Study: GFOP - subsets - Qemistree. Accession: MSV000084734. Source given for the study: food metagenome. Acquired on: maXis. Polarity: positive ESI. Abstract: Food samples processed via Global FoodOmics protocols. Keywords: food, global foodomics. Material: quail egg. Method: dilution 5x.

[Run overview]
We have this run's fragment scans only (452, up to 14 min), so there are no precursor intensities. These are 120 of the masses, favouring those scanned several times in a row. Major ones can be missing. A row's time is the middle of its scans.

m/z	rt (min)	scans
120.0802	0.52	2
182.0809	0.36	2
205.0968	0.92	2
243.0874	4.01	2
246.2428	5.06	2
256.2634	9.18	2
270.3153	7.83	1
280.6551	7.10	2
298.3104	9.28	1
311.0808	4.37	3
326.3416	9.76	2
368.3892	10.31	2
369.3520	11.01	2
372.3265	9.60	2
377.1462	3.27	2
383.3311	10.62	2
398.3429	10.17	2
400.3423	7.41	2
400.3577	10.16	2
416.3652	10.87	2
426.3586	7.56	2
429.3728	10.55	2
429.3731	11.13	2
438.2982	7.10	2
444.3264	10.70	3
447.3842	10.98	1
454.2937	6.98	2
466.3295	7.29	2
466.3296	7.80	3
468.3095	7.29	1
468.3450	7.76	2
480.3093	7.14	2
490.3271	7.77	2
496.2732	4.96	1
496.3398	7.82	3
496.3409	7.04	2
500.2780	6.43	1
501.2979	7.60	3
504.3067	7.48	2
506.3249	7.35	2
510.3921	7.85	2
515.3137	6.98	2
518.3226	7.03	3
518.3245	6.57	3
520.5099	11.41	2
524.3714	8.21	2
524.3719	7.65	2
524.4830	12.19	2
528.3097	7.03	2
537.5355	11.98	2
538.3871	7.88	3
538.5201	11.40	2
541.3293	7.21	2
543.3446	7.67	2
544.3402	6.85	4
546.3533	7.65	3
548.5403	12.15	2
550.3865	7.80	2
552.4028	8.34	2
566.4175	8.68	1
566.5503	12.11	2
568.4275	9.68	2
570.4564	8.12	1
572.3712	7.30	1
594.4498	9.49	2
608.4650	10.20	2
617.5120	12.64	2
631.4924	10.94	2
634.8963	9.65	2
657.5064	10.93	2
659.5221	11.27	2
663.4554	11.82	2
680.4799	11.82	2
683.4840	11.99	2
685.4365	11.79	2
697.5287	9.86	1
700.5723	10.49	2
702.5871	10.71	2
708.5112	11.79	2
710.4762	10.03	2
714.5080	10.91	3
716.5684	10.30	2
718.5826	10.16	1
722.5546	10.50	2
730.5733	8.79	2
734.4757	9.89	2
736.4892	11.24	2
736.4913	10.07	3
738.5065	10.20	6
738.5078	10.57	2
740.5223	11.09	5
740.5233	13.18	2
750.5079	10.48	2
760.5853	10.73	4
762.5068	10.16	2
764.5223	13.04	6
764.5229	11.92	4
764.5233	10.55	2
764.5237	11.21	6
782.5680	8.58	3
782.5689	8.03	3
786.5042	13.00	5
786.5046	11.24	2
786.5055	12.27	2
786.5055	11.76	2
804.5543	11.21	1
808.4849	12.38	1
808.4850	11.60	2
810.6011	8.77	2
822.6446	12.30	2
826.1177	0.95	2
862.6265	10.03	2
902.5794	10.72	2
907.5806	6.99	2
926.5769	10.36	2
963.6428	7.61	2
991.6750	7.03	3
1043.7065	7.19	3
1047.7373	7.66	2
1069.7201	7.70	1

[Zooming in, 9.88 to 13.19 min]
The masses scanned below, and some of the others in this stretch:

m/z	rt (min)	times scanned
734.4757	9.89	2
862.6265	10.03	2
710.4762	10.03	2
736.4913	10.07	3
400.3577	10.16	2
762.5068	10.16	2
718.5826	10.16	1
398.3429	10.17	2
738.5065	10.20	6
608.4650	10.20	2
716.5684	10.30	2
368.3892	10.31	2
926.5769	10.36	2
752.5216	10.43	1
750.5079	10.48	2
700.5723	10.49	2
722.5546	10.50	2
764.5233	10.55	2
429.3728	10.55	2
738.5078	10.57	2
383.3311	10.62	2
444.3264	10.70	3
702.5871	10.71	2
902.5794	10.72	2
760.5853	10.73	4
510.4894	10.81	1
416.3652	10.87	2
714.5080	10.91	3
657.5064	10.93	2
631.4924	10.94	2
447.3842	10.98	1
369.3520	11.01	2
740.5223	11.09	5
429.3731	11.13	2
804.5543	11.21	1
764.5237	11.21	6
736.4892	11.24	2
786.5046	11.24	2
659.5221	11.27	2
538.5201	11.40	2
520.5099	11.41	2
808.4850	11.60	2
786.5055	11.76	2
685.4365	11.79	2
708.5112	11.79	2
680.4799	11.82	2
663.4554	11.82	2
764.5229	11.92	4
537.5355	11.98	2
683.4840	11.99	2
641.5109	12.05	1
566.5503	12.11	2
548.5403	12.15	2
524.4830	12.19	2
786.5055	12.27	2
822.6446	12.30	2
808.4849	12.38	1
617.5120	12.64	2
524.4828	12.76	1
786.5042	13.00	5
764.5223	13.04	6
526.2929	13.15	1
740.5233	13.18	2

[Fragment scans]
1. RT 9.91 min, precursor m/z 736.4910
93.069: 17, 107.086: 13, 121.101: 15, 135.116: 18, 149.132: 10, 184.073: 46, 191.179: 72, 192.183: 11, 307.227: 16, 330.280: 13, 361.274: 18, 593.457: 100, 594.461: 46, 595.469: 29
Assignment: Peaks explained: 593.457 C39H61O4+, 191.179 C14H23+, 184.073 C5H15NO4P+. Composition C41H71NO8P+; not identified further. Class: Glycerophospholipids.

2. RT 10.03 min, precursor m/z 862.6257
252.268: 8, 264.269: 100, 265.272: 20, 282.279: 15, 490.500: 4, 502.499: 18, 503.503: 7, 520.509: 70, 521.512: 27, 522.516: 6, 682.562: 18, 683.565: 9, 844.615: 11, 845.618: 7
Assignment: Lipid Hex2Cer 18:1;O2/16:0 (C46H87NO13, [M+H]+), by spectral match. Compound class: dihexosylceramide.

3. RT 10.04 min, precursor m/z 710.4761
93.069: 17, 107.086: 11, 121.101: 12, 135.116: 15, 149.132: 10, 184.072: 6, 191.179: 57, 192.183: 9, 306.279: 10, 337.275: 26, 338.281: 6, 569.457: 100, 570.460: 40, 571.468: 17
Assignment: Fragment formulas: 571.468 C37H63O4+, 569.457 C37H61O4+, 191.179 C14H23+, 93.069 C7H9+. Composition C39H69NO8P+; not identified further. Class: Glycerophospholipids.

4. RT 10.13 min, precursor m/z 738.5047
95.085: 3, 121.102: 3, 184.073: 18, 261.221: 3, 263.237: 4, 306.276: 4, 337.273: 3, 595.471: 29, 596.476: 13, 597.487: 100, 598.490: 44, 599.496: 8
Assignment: Composition C41H73NO8P+; not identified further. Class: Glycerophospholipids.

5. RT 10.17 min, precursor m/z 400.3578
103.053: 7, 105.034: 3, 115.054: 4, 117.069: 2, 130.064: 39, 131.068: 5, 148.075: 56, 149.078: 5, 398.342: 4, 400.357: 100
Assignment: Best ion formula, uncertain: C27H46NO+. This ion alone may not settle the call.

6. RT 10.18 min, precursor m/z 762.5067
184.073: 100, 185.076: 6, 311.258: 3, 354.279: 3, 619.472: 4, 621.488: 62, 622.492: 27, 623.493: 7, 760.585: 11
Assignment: Composition C43H73NO8P+; not identified further. Class: Glycerophospholipids.

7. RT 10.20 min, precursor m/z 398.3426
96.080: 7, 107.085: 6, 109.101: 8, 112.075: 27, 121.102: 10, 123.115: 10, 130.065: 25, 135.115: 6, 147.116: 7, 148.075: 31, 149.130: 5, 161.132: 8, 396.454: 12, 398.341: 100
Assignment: Best ion formula, uncertain: C27H44NO+.
Chance of each structure for C27H43NO [M+H]+: Solanidine, CC1CCC2C(C)C3C(CC4C5CC=C6CC(O)CCC6(C)C5CCC43C)N2C1 (0.27); CC(C)=CNC=CC(C)C1CCC2C3CC=C4CC(O)CCC4(C)C3CCC12C (0.04); CCC1=C(C2CCNC2)C2(C)CCC3C(C(CC)C=C4CC(O)CCC43C)C2C1 (0.04); none of these (0.65)

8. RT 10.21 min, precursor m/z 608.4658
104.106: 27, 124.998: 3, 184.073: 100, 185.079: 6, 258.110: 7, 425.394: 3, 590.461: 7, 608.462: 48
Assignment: Level 3: LPC 24:0 | C32H66NO7P | [M+H]+. Branching and the place of the chain on the backbone are not determined.

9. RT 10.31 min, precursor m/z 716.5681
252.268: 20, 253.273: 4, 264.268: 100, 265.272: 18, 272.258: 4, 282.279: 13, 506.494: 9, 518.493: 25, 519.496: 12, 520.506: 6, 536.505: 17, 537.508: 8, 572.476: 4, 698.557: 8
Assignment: Peaks explained: 698.557 C40H76NO8+, 518.493 C34H64NO2+, 506.494 C33H64NO2+, 282.279 C18H36NO+, 264.268 C18H34N+, 252.268 C17H34N+. C40H78NO9+; most likely C40H77NO9 as [M+H]+. No structure assigned. Class: Sphingolipids.

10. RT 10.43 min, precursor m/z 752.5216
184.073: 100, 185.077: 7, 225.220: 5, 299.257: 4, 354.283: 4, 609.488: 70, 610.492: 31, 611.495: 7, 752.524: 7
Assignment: Composition C42H75NO8P+; not identified further. Class: Glycerophospholipids.

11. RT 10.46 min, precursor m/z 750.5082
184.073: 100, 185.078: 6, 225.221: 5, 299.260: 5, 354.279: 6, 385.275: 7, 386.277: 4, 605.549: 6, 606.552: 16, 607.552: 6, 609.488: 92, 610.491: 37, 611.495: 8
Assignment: Composition C42H73NO8P+; not identified further. Class: Glycerophospholipids.

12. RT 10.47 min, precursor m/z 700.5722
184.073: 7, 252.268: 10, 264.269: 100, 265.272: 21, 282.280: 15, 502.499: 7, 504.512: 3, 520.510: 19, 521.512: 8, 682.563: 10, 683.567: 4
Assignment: Fragment formulas: 682.563 C40H76NO7+, 264.269 C18H34N+, 252.268 C17H34N+. HexCer 18:1;O2/16:0, C40H77NO8, [M+H]+; hexosylceramide by its class-specific fragments.

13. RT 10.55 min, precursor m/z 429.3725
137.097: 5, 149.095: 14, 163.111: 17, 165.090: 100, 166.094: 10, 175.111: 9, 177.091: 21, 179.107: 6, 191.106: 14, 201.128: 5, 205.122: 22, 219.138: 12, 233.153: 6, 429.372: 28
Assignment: Composition C29H49O2+; not identified further. Class: Prenol lipids.

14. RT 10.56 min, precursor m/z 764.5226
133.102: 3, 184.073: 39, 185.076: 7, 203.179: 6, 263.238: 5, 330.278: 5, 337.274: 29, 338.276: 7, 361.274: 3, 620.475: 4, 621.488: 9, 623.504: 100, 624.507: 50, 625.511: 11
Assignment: Composition C43H75NO8P+; not identified further. Class: Glycerophospholipids.

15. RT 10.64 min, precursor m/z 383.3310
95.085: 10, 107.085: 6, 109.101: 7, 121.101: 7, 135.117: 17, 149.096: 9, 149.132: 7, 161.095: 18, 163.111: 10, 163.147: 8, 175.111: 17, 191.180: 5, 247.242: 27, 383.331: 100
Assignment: Assigned product ions: 247.242 C18H31+, 175.111 C12H15O+, 161.095 C11H13O+. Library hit: CC(C)CCCC(C)C1CCC2C3=CC=C4CC(=O)CCC4(C)C3CCC21C; C27H42O; [M+H]+.

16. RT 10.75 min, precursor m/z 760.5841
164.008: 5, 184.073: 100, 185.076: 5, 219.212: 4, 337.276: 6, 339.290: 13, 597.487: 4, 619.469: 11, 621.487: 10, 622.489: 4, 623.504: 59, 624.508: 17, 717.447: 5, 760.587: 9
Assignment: Level 3: PC 34:1 | C42H82NO8P | [M+H]+.

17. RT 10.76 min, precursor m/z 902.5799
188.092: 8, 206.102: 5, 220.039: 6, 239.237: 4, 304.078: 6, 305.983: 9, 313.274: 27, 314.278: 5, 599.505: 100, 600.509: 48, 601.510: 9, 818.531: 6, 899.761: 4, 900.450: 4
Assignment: Fragment formulas: 818.531 C46H77NO9P+, 304.078 C8H19NO9P+, 206.102 C8H16NO5+, 188.092 C8H14NO4+. C47H85NO13P+; most likely C47H84NO13P as [M+H]+. No structure assigned. Class: Glycerophospholipids.
Chance of each structure for C47H84NO13P [M+H]+: CCCCCC=CCC=CCCCCCCCC(=O)OCC(COP(=O)(O)OCCNCC1(O)OCC(O)C(O)C1O)OC(=O)CCCCCCCC=CCC=CCCCCC (in silico) (0.22); none of these (0.78)

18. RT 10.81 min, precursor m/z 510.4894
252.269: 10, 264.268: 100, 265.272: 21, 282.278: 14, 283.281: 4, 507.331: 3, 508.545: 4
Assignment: Fragments are those of a ceramide. Mass fits Cer 18:1;O2/14:0, C32H63NO3, as [M+H]+.

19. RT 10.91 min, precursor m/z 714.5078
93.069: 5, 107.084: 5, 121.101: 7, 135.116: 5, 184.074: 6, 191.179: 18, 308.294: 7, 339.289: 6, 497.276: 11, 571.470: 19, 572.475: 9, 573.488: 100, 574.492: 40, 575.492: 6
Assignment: Assigned ions: 573.488 C37H65O4+, 571.470 C37H63O4+, 191.179 C14H23+, 121.101 C9H13+. Composition C39H73NO8P+; not identified further. Class: Glycerophospholipids.

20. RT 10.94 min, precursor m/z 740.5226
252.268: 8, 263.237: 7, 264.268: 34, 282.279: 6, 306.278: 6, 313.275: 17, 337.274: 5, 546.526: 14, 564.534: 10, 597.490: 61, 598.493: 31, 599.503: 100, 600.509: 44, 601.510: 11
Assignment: Fragments: 599.503 C39H67O4+, 598.493 C35H69NO4P+, 564.534 C36H70NO3+, 264.268 C18H34N+, 263.237 C18H31O+, 252.268 C17H34N+. Fragments are those of a phosphatidylethanolamine. Mass fits PE 36:4, C41H74NO8P, as [M+H]+.

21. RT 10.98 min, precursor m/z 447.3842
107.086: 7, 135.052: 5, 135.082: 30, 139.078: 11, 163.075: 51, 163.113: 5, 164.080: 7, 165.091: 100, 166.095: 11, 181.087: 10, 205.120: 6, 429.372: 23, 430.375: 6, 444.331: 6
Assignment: Best ion formula, uncertain: C29H51O3+. This ion alone may not settle the call.

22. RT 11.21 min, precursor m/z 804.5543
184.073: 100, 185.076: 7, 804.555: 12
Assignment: Level 3: PC 38:7 | C46H78NO8P | [M+H]+.

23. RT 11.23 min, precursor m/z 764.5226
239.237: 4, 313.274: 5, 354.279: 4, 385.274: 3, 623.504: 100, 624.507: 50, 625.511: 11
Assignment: Lipid: PE 38:6 (C43H74NO8P, [M+H]+). Only the total of carbons and double bonds is known.

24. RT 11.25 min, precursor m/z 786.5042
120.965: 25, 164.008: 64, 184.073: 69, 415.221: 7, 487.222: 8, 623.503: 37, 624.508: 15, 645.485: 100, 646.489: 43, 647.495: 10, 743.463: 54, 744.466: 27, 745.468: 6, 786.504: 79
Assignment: Comes out with scan 23, and together they fit one molecule, C43H74NO8P, as [M+H]+ there and [M+Na]+ here. That would make the ion C43H74NNaO8P+.

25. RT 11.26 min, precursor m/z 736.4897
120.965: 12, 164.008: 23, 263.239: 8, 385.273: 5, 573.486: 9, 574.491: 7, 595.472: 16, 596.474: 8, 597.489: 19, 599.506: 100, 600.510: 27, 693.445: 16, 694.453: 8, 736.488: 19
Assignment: Peaks explained: 693.445 C37H67NaO8P+, 164.008 C2H8NNaO4P+. Composition C39H72NNaO8P+; not identified further.

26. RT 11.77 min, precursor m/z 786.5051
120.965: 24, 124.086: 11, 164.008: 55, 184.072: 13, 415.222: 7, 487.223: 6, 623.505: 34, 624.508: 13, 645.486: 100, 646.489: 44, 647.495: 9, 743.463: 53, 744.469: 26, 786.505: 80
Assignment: Assigned product ions: 743.463 C41H69NaO8P+, 487.223 C25H37NaO6P+, 164.008 C2H8NNaO4P+. Composition C43H74NNaO8P+; not identified further. Class: Glycerophospholipids.

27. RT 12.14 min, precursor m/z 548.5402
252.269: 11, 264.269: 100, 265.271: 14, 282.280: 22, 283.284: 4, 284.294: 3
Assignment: Lipid: Cer 18:1;O2/18:0 (C36H71NO3, [M+H-H2O]+).

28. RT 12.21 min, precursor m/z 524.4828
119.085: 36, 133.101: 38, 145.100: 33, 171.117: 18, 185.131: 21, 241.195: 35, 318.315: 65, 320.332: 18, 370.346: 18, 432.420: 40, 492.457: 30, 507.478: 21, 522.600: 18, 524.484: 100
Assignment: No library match. Tentative formulas, best first: C36H62NO+ 0.82. If right, neutral C36H61NO, [M+H]+. Assuming C36H62NO+: fragments: 432.420 C29H54NO+, 318.315 C22H40N+, 133.101 C10H13+.

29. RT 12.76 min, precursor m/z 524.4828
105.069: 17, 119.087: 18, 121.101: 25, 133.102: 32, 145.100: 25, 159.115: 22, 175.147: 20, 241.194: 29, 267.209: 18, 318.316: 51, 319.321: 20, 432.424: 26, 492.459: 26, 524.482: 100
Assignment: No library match. No confident formula. Fragments with one fitting formula: 121.101 C9H13+, 105.069 C8H9+.

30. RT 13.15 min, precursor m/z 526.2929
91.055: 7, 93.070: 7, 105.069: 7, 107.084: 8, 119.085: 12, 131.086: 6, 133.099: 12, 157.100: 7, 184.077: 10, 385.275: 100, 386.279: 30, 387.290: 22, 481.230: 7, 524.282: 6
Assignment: Composition C27H45NO7P+; not identified further. Class: Glycerophospholipids.

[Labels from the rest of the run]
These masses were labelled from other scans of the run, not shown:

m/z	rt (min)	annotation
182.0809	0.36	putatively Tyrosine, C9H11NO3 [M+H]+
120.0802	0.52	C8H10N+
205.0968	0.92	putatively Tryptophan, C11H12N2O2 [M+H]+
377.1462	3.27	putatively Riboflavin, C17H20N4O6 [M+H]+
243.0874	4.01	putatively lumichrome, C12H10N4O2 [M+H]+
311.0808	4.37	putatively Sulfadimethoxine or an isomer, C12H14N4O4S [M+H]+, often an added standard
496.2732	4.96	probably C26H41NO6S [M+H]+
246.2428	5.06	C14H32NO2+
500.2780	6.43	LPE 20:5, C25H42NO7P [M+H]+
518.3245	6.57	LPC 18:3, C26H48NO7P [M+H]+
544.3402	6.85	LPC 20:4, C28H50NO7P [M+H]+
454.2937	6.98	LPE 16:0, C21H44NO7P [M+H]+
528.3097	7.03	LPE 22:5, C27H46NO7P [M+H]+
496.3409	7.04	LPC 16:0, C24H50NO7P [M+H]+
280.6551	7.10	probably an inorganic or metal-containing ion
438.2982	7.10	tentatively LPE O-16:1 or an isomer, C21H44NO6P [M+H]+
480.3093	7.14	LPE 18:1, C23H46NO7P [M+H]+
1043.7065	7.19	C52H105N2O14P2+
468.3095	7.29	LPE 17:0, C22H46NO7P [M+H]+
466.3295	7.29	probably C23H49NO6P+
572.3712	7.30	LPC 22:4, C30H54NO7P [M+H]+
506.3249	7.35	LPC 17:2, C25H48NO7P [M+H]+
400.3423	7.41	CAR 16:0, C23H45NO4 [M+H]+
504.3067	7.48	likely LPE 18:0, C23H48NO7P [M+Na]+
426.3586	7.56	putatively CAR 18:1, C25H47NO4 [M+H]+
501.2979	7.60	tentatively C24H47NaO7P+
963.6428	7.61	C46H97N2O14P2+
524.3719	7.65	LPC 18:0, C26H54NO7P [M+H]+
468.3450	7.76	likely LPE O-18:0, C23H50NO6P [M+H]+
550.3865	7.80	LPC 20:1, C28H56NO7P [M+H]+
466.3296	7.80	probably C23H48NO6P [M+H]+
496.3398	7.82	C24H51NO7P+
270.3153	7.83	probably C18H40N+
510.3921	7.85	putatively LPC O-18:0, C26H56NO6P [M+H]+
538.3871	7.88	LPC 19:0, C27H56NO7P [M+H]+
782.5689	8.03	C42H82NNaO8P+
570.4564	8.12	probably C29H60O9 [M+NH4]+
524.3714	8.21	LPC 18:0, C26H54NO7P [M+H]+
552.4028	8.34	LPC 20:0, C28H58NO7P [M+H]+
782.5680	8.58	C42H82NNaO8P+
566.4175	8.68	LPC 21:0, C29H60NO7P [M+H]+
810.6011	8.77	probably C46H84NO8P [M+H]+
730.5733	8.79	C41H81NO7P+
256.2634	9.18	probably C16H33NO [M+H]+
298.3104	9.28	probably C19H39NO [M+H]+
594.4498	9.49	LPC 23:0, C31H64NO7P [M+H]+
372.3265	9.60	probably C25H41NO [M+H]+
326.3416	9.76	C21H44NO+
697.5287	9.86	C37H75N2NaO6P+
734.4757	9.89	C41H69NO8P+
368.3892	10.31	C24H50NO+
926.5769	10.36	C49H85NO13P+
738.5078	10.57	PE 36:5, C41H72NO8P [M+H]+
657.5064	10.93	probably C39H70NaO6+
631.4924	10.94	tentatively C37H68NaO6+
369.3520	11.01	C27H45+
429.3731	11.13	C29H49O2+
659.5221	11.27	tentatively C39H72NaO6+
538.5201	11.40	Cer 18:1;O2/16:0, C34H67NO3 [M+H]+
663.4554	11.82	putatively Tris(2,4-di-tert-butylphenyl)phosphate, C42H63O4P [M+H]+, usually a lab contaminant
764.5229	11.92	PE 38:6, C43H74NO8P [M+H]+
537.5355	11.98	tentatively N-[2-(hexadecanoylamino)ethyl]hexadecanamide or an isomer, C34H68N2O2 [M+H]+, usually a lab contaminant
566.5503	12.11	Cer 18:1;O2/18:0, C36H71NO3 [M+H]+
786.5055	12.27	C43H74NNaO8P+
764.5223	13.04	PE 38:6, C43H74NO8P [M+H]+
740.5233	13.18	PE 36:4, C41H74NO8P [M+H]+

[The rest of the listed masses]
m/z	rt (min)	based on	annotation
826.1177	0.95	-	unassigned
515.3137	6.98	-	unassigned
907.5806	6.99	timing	probably [2M+H]+ of the molecule that gives 454.2937 (LPE 16:0)
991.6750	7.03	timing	probably [2M+H]+ of the molecule that gives 496.3409 (LPC 16:0)
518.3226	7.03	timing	probably [M+Na]+ of the molecule that gives 496.3409 (LPC 16:0)
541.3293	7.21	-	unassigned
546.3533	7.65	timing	probably [M+Na]+ of the molecule that gives 524.3719 (LPC 18:0)
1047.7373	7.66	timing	probably [2M+H]+ of the molecule that gives 524.3719 (LPC 18:0)
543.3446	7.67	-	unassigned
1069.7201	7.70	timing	probably [2M+Na]+ of the molecule that gives 524.3719 (LPC 18:0)
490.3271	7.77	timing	probably [M+Na]+ of the molecule that gives 468.3450 (likely LPE O-18:0)
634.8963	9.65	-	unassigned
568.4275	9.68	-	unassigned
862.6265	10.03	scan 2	putatively Hex2Cer 18:1;O2/16:0, C46H87NO13 [M+H]+
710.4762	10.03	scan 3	C39H69NO8P+
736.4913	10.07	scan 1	C41H71NO8P+
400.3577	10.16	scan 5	tentatively C27H46NO+
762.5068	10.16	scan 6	C43H73NO8P+
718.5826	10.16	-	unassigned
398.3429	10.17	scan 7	tentatively C27H44NO+
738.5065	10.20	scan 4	C41H73NO8P+
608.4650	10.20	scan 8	LPC 24:0, C32H66NO7P [M+H]+
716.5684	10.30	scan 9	probably C40H77NO9 [M+H]+
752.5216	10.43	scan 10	C42H75NO8P+
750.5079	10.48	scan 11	C42H73NO8P+
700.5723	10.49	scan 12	HexCer 18:1;O2/16:0, C40H77NO8 [M+H]+
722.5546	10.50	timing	probably [M+Na]+ of the molecule that gives 700.5723 (HexCer 18:1;O2/16:0)
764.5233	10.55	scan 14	C43H75NO8P+
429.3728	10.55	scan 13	C29H49O2+
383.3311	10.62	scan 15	putatively CC(C)CCCC(C)C1CCC2C3=CC=C4CC(=O)CCC4(C)C3CCC21C, C27H42O [M+H]+
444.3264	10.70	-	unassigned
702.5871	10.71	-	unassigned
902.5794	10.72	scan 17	probably C47H84NO13P [M+H]+
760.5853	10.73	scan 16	PC 34:1, C42H82NO8P [M+H]+
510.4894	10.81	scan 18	Cer 18:1;O2/14:0, C32H63NO3 [M+H]+
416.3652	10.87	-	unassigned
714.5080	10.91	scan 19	C39H73NO8P+
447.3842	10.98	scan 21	tentatively C29H51O3+
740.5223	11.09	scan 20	PE 36:4, C41H74NO8P [M+H]+
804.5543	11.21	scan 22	PC 38:7, C46H78NO8P [M+H]+
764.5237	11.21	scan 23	PE 38:6, C43H74NO8P [M+H]+
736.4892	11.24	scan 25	probably C39H72NNaO8P+
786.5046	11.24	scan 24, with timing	probably [M+Na]+ of the molecule that gives 764.5237 (PE 38:6)
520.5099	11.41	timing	probably [M+H-H2O]+ of the molecule that gives 538.5201 (Cer 18:1;O2/16:0)
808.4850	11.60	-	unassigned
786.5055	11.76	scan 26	C43H74NNaO8P+
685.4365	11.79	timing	probably [M+Na]+ of the molecule that gives 663.4554 (putatively Tris(2,4-di-tert-butylphenyl)phosphate), usually a lab contaminant
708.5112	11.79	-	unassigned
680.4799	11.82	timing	probably [M+NH4]+ of the molecule that gives 663.4554 (putatively Tris(2,4-di-tert-butylphenyl)phosphate), usually a lab contaminant
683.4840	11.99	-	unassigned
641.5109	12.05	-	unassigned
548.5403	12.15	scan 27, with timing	probably [M+H-H2O]+ of the molecule that gives 566.5503 (Cer 18:1;O2/18:0)
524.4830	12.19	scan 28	unassigned
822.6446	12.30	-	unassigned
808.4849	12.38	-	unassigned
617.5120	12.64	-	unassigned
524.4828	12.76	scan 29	unassigned
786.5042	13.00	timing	probably [M+Na]+ of the molecule that gives 764.5223 (PE 38:6)
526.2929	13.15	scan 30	C27H45NO7P+

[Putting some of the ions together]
- At 6.98 min, 2 masses probably come from one molecule, LPE 16:0 (C21H44NO7P): 454.2937 [M+H]+ and 907.5806 [2M+H]+.
- At 7.04 min, 3 masses probably come from one molecule, LPC 16:0 (C24H50NO7P): 496.3409 [M+H]+, 518.3226 [M+Na]+ and 991.6750 [2M+H]+.
- At 7.65 min, 4 masses probably come from one molecule, LPC 18:0 (C26H54NO7P): 524.3719 [M+H]+, 546.3533 [M+Na]+, 1047.7373 [2M+H]+ and 1069.7201 [2M+Na]+.
- At 7.76 min, 2 masses probably come from one molecule, likely LPE O-18:0 (C23H50NO6P): 468.3450 [M+H]+ and 490.3271 [M+Na]+.
- At 10.49 min, 2 masses probably come from one molecule, HexCer 18:1;O2/16:0 (C40H77NO8): 700.5723 [M+H]+ and 722.5546 [M+Na]+.
- At 11.21 min, 2 masses probably come from one molecule, PE 38:6 (C43H74NO8P): 764.5237 [M+H]+ and 786.5046 [M+Na]+.
- At 11.40 min, 2 masses probably come from one molecule, Cer 18:1;O2/16:0 (C34H67NO3): 538.5201 [M+H]+ and 520.5099 [M+H-H2O]+.
- At 11.82 min, 3 masses probably come from one molecule, putatively Tris(2,4-di-tert-butylphenyl)phosphate (C42H63O4P), usually a lab contaminant: 663.4554 [M+H]+, 685.4365 [M+Na]+ and 680.4799 [M+NH4]+.
- At 12.11 min, 2 masses probably come from one molecule, Cer 18:1;O2/18:0 (C36H71NO3): 566.5503 [M+H]+ and 548.5403 [M+H-H2O]+.
- At 13.04 min, 2 masses probably come from one molecule, PE 38:6 (C43H74NO8P): 764.5223 [M+H]+ and 786.5042 [M+Na]+.